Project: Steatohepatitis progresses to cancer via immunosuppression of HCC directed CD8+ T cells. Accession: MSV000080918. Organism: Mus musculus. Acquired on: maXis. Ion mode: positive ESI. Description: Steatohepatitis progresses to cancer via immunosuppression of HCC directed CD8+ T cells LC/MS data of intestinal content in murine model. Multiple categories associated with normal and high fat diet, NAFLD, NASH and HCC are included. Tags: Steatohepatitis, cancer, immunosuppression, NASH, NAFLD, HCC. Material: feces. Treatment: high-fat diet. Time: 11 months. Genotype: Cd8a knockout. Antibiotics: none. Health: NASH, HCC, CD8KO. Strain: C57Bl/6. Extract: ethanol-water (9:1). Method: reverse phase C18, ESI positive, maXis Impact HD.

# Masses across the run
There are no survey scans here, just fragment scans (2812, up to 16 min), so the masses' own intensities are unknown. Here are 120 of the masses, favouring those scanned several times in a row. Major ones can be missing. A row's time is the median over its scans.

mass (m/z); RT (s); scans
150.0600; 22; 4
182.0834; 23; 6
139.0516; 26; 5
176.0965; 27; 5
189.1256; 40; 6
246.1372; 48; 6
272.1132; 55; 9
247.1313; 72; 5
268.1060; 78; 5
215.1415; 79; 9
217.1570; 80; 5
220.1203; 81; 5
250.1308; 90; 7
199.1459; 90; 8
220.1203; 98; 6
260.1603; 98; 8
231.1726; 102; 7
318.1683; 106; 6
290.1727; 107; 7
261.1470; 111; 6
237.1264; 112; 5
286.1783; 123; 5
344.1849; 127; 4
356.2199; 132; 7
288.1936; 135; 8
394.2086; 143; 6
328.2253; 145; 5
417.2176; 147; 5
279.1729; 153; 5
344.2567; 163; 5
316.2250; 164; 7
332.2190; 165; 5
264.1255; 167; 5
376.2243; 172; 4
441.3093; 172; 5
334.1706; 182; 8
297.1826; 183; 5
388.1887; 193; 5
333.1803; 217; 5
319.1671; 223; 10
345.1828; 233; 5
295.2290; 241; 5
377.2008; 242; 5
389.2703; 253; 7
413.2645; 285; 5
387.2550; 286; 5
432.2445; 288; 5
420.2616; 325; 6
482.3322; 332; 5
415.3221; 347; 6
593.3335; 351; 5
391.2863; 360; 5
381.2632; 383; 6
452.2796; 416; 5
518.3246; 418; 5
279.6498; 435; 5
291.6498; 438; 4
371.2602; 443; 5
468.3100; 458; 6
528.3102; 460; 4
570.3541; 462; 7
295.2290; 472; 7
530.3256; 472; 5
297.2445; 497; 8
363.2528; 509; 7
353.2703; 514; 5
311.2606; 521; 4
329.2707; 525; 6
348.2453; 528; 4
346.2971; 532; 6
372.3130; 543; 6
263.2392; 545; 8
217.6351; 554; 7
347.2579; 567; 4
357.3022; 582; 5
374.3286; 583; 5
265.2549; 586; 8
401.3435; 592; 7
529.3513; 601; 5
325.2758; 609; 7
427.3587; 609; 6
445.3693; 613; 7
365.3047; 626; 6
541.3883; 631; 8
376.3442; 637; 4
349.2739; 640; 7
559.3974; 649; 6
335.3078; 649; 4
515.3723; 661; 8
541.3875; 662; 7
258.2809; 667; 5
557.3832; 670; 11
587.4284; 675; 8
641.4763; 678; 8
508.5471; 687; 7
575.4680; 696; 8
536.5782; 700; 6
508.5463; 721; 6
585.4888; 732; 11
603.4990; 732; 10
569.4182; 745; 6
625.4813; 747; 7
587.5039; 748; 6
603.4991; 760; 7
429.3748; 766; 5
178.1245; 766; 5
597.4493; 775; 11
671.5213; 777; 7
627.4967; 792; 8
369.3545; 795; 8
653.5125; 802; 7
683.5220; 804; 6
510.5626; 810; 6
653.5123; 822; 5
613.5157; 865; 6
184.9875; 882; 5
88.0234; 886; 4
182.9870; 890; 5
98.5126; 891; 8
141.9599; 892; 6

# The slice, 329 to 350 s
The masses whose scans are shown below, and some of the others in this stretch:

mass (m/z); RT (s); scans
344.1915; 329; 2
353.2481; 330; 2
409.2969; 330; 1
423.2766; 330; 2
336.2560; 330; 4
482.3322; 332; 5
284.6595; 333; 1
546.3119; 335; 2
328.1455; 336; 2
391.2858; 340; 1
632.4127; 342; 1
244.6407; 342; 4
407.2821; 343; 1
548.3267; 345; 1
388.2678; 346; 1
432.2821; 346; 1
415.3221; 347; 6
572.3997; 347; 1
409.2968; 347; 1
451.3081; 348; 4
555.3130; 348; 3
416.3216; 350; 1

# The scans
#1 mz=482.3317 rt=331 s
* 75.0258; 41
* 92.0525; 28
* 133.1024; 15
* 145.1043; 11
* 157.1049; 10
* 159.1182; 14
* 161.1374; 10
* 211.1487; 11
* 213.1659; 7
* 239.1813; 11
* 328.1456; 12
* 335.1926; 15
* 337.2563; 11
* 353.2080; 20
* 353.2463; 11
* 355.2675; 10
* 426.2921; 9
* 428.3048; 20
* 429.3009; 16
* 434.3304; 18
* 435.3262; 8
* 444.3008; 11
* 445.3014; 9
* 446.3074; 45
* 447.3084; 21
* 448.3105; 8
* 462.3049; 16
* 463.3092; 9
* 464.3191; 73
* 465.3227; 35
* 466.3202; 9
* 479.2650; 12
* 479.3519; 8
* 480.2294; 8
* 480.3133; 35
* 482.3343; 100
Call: Assigned product ions: 464.3191 C27H46NO3S+, 446.3074 C27H44NO2S+, 75.0258 C3H7S+. Ion C27H48NO4S+, likely [M+H]+ of C27H47NO4S; structure open. Class: Steroids and steroid derivatives.
Ranked candidates for C27H47NO4S [M+H]+: CSCCNC(=O)CCC(C)C1CCC2C3C(O)C(O)C4CC(O)CCC4(C)C3CCC12C (26%) | CSCCNC(=O)CCC(C)C1CCC2C3C(O)CC4CC(O)CCC4(C)C3CC(O)C12C (11%) | CSCCNC1CCC2(C)C(C1)CC(O)C1C2CC(O)C2(C)C(C(C)CCC(=O)O)CCC12 (7%) | none of these (56%)

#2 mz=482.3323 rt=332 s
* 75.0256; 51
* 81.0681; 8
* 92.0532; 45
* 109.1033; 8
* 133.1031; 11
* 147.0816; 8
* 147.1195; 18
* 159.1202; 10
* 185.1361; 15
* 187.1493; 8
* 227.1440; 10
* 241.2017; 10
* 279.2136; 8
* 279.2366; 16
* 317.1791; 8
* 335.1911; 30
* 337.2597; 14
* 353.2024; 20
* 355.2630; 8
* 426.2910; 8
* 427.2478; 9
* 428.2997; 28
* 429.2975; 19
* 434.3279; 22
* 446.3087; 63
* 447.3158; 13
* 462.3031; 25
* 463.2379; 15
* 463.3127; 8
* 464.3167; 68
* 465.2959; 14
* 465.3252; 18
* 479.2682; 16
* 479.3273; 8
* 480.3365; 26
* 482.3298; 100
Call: Neutral losses: 2 H2O to 446.3087, CH4S to 434.3279, 3 H2O to 428.2997. Ion C27H48NO4S+, likely [M+H]+ of C27H47NO4S; structure open. Class: Steroids and steroid derivatives.
Ranked candidates for C27H47NO4S [M+H]+: CSCCNC(=O)CCC(C)C1CCC2C3C(O)C(O)C4CC(O)CCC4(C)C3CCC12C (25%) | CSCCNC(=O)CCC(C)C1CCC2C3C(O)CC4CC(O)CCC4(C)C3CC(O)C12C (11%) | CSCCNC1CCC2(C)C(C1)CC(O)C1C2CC(O)C2(C)C(C(C)CCC(=O)O)CCC12 (7%) | none of these (57%)

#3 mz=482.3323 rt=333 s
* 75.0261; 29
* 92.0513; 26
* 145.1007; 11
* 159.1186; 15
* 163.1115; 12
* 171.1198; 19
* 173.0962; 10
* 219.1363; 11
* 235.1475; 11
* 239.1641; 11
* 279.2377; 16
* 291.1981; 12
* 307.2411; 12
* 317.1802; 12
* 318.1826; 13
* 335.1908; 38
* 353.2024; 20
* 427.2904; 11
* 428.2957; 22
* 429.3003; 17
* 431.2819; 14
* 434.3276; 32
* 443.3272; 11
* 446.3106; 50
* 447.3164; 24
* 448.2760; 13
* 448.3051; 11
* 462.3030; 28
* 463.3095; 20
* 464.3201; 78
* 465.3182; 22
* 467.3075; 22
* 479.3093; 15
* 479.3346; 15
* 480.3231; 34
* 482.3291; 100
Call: Neutral losses: H2O to 464.3201, 2 H2O to 446.3106, CH4S to 434.3276. [M+H]+ of C27H47NO4S; a weak lead is CSCCNC(=O)CCC(C)C1CCC2C3C(O)CC4CC(O)CCC4(C)C3CC(O)C12C or something close to it. Class: Steroids and steroid derivatives. This scan alone may not settle the call.
Ranked candidates for C27H47NO4S [M+H]+: CSCCNC(=O)CCC(C)C1CCC2C3C(O)CC4CC(O)CCC4(C)C3CC(O)C12C (37%) | CSCCNC(=O)CCC(C)C1CCC2C3C(O)C(O)C4CC(O)CCC4(C)C3CCC12C (11%) | none of these (52%)

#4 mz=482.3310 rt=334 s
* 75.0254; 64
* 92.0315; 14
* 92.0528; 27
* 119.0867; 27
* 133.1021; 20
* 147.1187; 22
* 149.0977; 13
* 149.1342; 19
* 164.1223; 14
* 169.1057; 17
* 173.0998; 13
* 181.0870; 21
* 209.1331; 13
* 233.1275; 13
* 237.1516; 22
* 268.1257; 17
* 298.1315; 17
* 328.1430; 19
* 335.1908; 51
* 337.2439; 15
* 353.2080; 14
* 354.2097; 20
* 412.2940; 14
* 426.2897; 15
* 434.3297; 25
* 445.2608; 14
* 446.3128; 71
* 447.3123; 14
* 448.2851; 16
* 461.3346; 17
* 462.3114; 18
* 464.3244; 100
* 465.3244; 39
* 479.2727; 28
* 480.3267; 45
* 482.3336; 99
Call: Neutral losses: H2O to 464.3244, 2 H2O to 446.3128, CH4S to 434.3297. [M+H]+ of C27H47NO4S; a weak lead is CSCCNC(=O)CCC(C)C1CCC2C3C(O)CC4CC(O)CCC4(C)C3CC(O)C12C or something close to it. Class: Steroids and steroid derivatives. This scan alone may not settle the call.
Ranked candidates for C27H47NO4S [M+H]+: CSCCNC(=O)CCC(C)C1CCC2C3C(O)CC4CC(O)CCC4(C)C3CC(O)C12C (37%) | CSCCNC(=O)CCC(C)C1CCC2C3C(O)C(O)C4CC(O)CCC4(C)C3CCC12C (11%) | none of these (52%)

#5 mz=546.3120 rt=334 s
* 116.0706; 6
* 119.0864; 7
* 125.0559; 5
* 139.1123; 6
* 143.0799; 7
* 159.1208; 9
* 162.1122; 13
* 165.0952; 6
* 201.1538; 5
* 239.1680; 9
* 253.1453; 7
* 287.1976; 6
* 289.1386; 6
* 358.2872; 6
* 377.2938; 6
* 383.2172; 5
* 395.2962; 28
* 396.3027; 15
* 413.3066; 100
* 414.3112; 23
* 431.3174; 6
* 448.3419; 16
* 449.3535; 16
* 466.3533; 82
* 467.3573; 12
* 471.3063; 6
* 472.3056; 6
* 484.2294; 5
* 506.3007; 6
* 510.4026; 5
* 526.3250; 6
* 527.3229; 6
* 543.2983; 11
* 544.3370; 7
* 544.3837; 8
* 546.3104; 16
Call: Tentative composition C27H48NO8S+.

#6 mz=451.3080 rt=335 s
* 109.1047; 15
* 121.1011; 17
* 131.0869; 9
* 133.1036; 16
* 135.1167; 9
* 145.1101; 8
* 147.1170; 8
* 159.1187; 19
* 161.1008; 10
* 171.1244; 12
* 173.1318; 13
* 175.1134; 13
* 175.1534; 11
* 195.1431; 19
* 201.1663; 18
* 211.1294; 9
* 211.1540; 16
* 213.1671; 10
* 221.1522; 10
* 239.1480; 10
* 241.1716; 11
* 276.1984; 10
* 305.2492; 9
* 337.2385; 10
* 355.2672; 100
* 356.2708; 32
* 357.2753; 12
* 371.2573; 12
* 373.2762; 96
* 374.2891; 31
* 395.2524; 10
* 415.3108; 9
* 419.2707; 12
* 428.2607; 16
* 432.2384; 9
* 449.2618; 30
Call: Tentative composition C26H43O6+. Class: Steroids and steroid derivatives.

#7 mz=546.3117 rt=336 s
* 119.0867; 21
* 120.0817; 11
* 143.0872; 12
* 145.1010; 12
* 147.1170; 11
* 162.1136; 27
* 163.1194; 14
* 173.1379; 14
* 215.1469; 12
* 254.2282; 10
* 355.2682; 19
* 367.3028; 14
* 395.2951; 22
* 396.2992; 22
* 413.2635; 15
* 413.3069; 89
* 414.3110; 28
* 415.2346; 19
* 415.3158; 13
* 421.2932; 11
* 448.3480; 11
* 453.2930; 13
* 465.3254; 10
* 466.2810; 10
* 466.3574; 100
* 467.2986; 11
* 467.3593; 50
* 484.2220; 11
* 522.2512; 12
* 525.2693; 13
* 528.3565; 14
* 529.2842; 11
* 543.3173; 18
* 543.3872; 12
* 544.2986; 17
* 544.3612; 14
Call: Neutral losses: NH3 to 529.2842, SO3 to 466.3574. Tentative composition C27H48NO8S+.

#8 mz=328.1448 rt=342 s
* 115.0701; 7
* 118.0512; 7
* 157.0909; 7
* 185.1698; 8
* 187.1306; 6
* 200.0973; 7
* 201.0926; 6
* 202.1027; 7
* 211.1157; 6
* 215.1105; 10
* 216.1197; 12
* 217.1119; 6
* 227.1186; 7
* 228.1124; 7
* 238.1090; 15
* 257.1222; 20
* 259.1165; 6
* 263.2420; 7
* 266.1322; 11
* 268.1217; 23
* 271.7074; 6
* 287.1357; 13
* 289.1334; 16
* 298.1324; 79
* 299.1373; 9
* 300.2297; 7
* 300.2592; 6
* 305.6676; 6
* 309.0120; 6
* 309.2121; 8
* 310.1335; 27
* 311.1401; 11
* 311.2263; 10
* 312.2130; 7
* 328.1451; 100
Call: Neutral losses: H2O to 310.1335, CH2O to 298.1324, C2H4O2 to 268.1217.

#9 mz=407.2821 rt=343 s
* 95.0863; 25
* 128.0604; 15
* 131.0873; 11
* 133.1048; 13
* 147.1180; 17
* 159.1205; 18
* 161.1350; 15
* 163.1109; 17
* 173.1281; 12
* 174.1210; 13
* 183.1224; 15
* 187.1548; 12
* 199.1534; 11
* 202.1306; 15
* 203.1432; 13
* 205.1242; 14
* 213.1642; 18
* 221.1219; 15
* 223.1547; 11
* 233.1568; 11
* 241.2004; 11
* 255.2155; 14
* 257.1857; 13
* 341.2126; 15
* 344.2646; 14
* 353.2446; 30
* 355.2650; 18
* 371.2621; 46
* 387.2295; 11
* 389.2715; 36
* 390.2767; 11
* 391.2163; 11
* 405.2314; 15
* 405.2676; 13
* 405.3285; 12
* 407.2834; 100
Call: Neutral losses: H2O to 389.2715, 2 H2O to 371.2621. Assigned product ions: 389.2715 C24H37O4+, 371.2621 C24H35O3+, 341.2126 C22H29O3+, 213.1642 C16H21+, 147.1180 C11H15+, 95.0863 C7H11+. Composition C24H39O5+; not identified further.

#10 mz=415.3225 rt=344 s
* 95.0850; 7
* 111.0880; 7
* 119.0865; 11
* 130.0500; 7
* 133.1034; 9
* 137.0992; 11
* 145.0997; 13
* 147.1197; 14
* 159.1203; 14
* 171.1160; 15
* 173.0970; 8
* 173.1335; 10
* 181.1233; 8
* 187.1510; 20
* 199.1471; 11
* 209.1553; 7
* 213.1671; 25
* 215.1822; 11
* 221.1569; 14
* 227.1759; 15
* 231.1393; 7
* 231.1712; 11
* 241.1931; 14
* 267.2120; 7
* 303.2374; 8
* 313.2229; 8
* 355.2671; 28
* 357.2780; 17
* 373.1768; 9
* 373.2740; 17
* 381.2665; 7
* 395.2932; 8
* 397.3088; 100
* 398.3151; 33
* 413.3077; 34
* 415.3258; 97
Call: Fragments: 397.3088 C27H41O2+, 355.2671 C24H35O2+, 213.1671 C16H21+. Composition C27H43O3+; not identified further. Class: Steroids and steroid derivatives.

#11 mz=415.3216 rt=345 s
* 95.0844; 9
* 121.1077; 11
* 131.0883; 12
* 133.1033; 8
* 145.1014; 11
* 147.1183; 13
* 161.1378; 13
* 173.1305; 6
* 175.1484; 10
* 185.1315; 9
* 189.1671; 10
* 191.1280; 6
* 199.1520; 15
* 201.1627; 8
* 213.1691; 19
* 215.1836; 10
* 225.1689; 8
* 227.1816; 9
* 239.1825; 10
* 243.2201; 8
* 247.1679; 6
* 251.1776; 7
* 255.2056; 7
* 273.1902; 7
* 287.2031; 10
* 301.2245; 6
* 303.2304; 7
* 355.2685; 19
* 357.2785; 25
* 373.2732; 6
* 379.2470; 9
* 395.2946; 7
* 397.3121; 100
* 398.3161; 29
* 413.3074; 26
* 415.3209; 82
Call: Composition C27H43O3+; not identified further. Class: Steroids and steroid derivatives.

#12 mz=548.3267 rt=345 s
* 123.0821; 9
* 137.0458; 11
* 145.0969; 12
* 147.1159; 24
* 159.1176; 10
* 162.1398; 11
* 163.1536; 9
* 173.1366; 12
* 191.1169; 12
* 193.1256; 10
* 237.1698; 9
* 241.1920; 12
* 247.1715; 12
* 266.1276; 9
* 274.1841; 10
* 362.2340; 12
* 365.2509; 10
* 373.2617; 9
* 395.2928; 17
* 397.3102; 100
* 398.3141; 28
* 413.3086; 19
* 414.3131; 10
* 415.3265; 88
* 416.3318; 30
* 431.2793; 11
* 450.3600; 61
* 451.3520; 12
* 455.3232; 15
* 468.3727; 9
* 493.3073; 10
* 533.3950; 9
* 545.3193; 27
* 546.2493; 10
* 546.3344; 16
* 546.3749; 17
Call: Tentative composition C27H50NO8S+. This scan alone may not settle the call.

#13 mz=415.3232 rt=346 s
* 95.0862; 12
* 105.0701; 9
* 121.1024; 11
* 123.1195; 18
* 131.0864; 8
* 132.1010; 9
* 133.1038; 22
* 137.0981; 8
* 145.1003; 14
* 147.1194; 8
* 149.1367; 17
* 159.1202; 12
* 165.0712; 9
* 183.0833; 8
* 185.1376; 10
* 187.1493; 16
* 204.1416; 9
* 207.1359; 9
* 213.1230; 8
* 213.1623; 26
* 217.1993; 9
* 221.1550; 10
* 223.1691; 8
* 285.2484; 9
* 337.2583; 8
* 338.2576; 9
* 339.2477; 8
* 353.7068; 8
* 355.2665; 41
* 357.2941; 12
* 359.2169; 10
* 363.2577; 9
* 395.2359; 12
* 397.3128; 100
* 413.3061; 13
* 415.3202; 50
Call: Composition C27H43O3+; not identified further. Class: Steroids and steroid derivatives.

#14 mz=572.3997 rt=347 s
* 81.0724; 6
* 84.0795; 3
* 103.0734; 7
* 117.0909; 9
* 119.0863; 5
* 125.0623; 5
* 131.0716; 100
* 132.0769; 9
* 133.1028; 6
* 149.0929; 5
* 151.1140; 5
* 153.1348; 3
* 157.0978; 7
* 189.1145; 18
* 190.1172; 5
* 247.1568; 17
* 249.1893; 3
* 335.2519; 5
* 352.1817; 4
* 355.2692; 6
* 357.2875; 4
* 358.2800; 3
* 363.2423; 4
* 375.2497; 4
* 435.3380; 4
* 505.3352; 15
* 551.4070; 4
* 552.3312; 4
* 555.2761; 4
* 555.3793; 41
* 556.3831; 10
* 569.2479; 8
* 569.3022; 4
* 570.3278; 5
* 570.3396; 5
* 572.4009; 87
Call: Neutral losses: NH3 to 555.3793. Ion C27H58NO11+, likely [M+NH4]+ of C27H54O11; structure open. This scan alone may not settle the call.

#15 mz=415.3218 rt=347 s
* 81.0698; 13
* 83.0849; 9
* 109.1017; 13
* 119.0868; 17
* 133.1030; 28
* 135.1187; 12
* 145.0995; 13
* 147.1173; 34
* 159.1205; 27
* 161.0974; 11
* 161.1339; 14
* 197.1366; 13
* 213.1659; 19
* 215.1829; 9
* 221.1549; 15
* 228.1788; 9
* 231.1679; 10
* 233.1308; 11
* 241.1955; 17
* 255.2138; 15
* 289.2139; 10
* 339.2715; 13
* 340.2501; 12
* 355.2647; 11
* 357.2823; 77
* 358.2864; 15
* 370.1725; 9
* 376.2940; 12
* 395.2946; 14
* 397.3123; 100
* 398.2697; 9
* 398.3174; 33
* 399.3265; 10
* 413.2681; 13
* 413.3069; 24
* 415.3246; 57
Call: Composition C27H43O3+; not identified further. Class: Steroids and steroid derivatives.

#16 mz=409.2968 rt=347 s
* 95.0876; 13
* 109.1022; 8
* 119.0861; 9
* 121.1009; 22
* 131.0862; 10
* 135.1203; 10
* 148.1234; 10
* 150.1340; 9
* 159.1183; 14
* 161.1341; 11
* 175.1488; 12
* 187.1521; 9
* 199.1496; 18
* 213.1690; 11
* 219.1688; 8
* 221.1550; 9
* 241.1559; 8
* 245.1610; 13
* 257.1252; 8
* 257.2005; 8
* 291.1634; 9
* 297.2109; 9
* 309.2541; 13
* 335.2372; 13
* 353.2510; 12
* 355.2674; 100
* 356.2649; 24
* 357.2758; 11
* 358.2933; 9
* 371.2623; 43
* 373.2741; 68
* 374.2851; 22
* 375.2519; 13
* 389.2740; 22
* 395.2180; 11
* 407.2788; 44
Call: Neutral losses: 2 H2O to 373.2741, 3 H2O to 355.2674. Assigned product ions: 373.2741 C24H37O3+, 355.2674 C24H35O2+, 121.1009 C9H13+. Likely Muricholic acid, CC(CCC(=O)O)C1CCC2C3C(O)C(O)C4CC(O)CCC4(C)C3CCC12C or a close isomer (C24H40O5, [M+H]+).
Ranked candidates for C24H40O5 [M+H]+: Muricholic acid, CC(CCC(=O)O)C1CCC2C3C(O)C(O)C4CC(O)CCC4(C)C3CCC12C (17%) | 3alpha,11beta,12beta-Trihydroxy-5beta-cholan-24-oic Acid, CC(CCC(=O)O)C1CCC2C3CCC4CC(O)CCC4(C)C3C(O)C(O)C12C (4%) | 3beta,5alpha,6beta-Trihydroxycholan-24-oic Acid, CC(CCC(=O)O)C1CCC2C3CC(O)C4(O)CC(O)CCC4(C)C3CCC12C (3%) | none of these (76%)

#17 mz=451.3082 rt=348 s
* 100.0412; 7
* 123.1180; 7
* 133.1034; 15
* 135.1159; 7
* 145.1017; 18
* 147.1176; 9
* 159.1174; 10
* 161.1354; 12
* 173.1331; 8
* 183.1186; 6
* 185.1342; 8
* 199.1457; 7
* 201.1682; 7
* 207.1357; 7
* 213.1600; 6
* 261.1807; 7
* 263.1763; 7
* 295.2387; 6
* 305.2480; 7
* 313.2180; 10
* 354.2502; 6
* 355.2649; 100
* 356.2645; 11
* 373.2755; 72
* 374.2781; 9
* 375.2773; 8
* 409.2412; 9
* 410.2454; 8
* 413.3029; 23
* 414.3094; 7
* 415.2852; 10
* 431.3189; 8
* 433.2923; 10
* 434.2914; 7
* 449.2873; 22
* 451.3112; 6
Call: Tentative composition C26H43O6+. Class: Steroids and steroid derivatives.

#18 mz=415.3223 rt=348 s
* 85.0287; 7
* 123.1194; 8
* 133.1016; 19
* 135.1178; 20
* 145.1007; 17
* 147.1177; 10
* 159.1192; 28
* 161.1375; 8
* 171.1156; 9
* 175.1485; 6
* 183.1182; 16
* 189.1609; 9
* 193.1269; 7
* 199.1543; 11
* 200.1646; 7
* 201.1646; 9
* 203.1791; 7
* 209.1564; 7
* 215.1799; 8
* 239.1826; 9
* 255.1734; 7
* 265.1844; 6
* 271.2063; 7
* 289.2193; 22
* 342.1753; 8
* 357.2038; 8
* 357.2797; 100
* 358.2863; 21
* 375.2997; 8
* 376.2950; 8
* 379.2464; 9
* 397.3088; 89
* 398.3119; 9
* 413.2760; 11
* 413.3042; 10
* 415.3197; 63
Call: Assigned product ions: 397.3088 C27H41O2+, 357.2797 C24H37O2+, 289.2193 C19H29O2+, 159.1192 C12H15+, 135.1178 C10H15+, 133.1016 C10H13+. Composition C27H43O3+; not identified further. Class: Steroids and steroid derivatives.

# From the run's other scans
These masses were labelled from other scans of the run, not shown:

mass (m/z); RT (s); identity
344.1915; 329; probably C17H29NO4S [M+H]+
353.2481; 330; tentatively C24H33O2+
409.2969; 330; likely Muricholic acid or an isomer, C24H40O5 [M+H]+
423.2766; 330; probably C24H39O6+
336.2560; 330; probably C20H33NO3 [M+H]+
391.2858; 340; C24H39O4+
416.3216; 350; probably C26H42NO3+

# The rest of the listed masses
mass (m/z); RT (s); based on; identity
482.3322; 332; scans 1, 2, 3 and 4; tentatively CSCCNC(=O)CCC(C)C1CCC2C3C(O)CC4CC(O)CCC4(C)C3CC(O)C12C or an isomer, C27H47NO4S [M+H]+
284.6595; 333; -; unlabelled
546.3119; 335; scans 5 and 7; tentatively C27H48NO8S+
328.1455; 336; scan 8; unlabelled
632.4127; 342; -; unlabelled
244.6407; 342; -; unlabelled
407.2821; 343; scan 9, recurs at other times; probably C24H39O5+ (perhaps background, or a peak's tail)
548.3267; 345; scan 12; tentatively C27H50NO8S+
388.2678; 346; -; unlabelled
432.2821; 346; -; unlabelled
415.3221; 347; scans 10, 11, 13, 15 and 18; C27H43O3+
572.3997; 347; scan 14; probably C27H54O11 [M+NH4]+
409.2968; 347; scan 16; likely Muricholic acid or an isomer, C24H40O5 [M+H]+
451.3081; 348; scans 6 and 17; tentatively C26H43O6+
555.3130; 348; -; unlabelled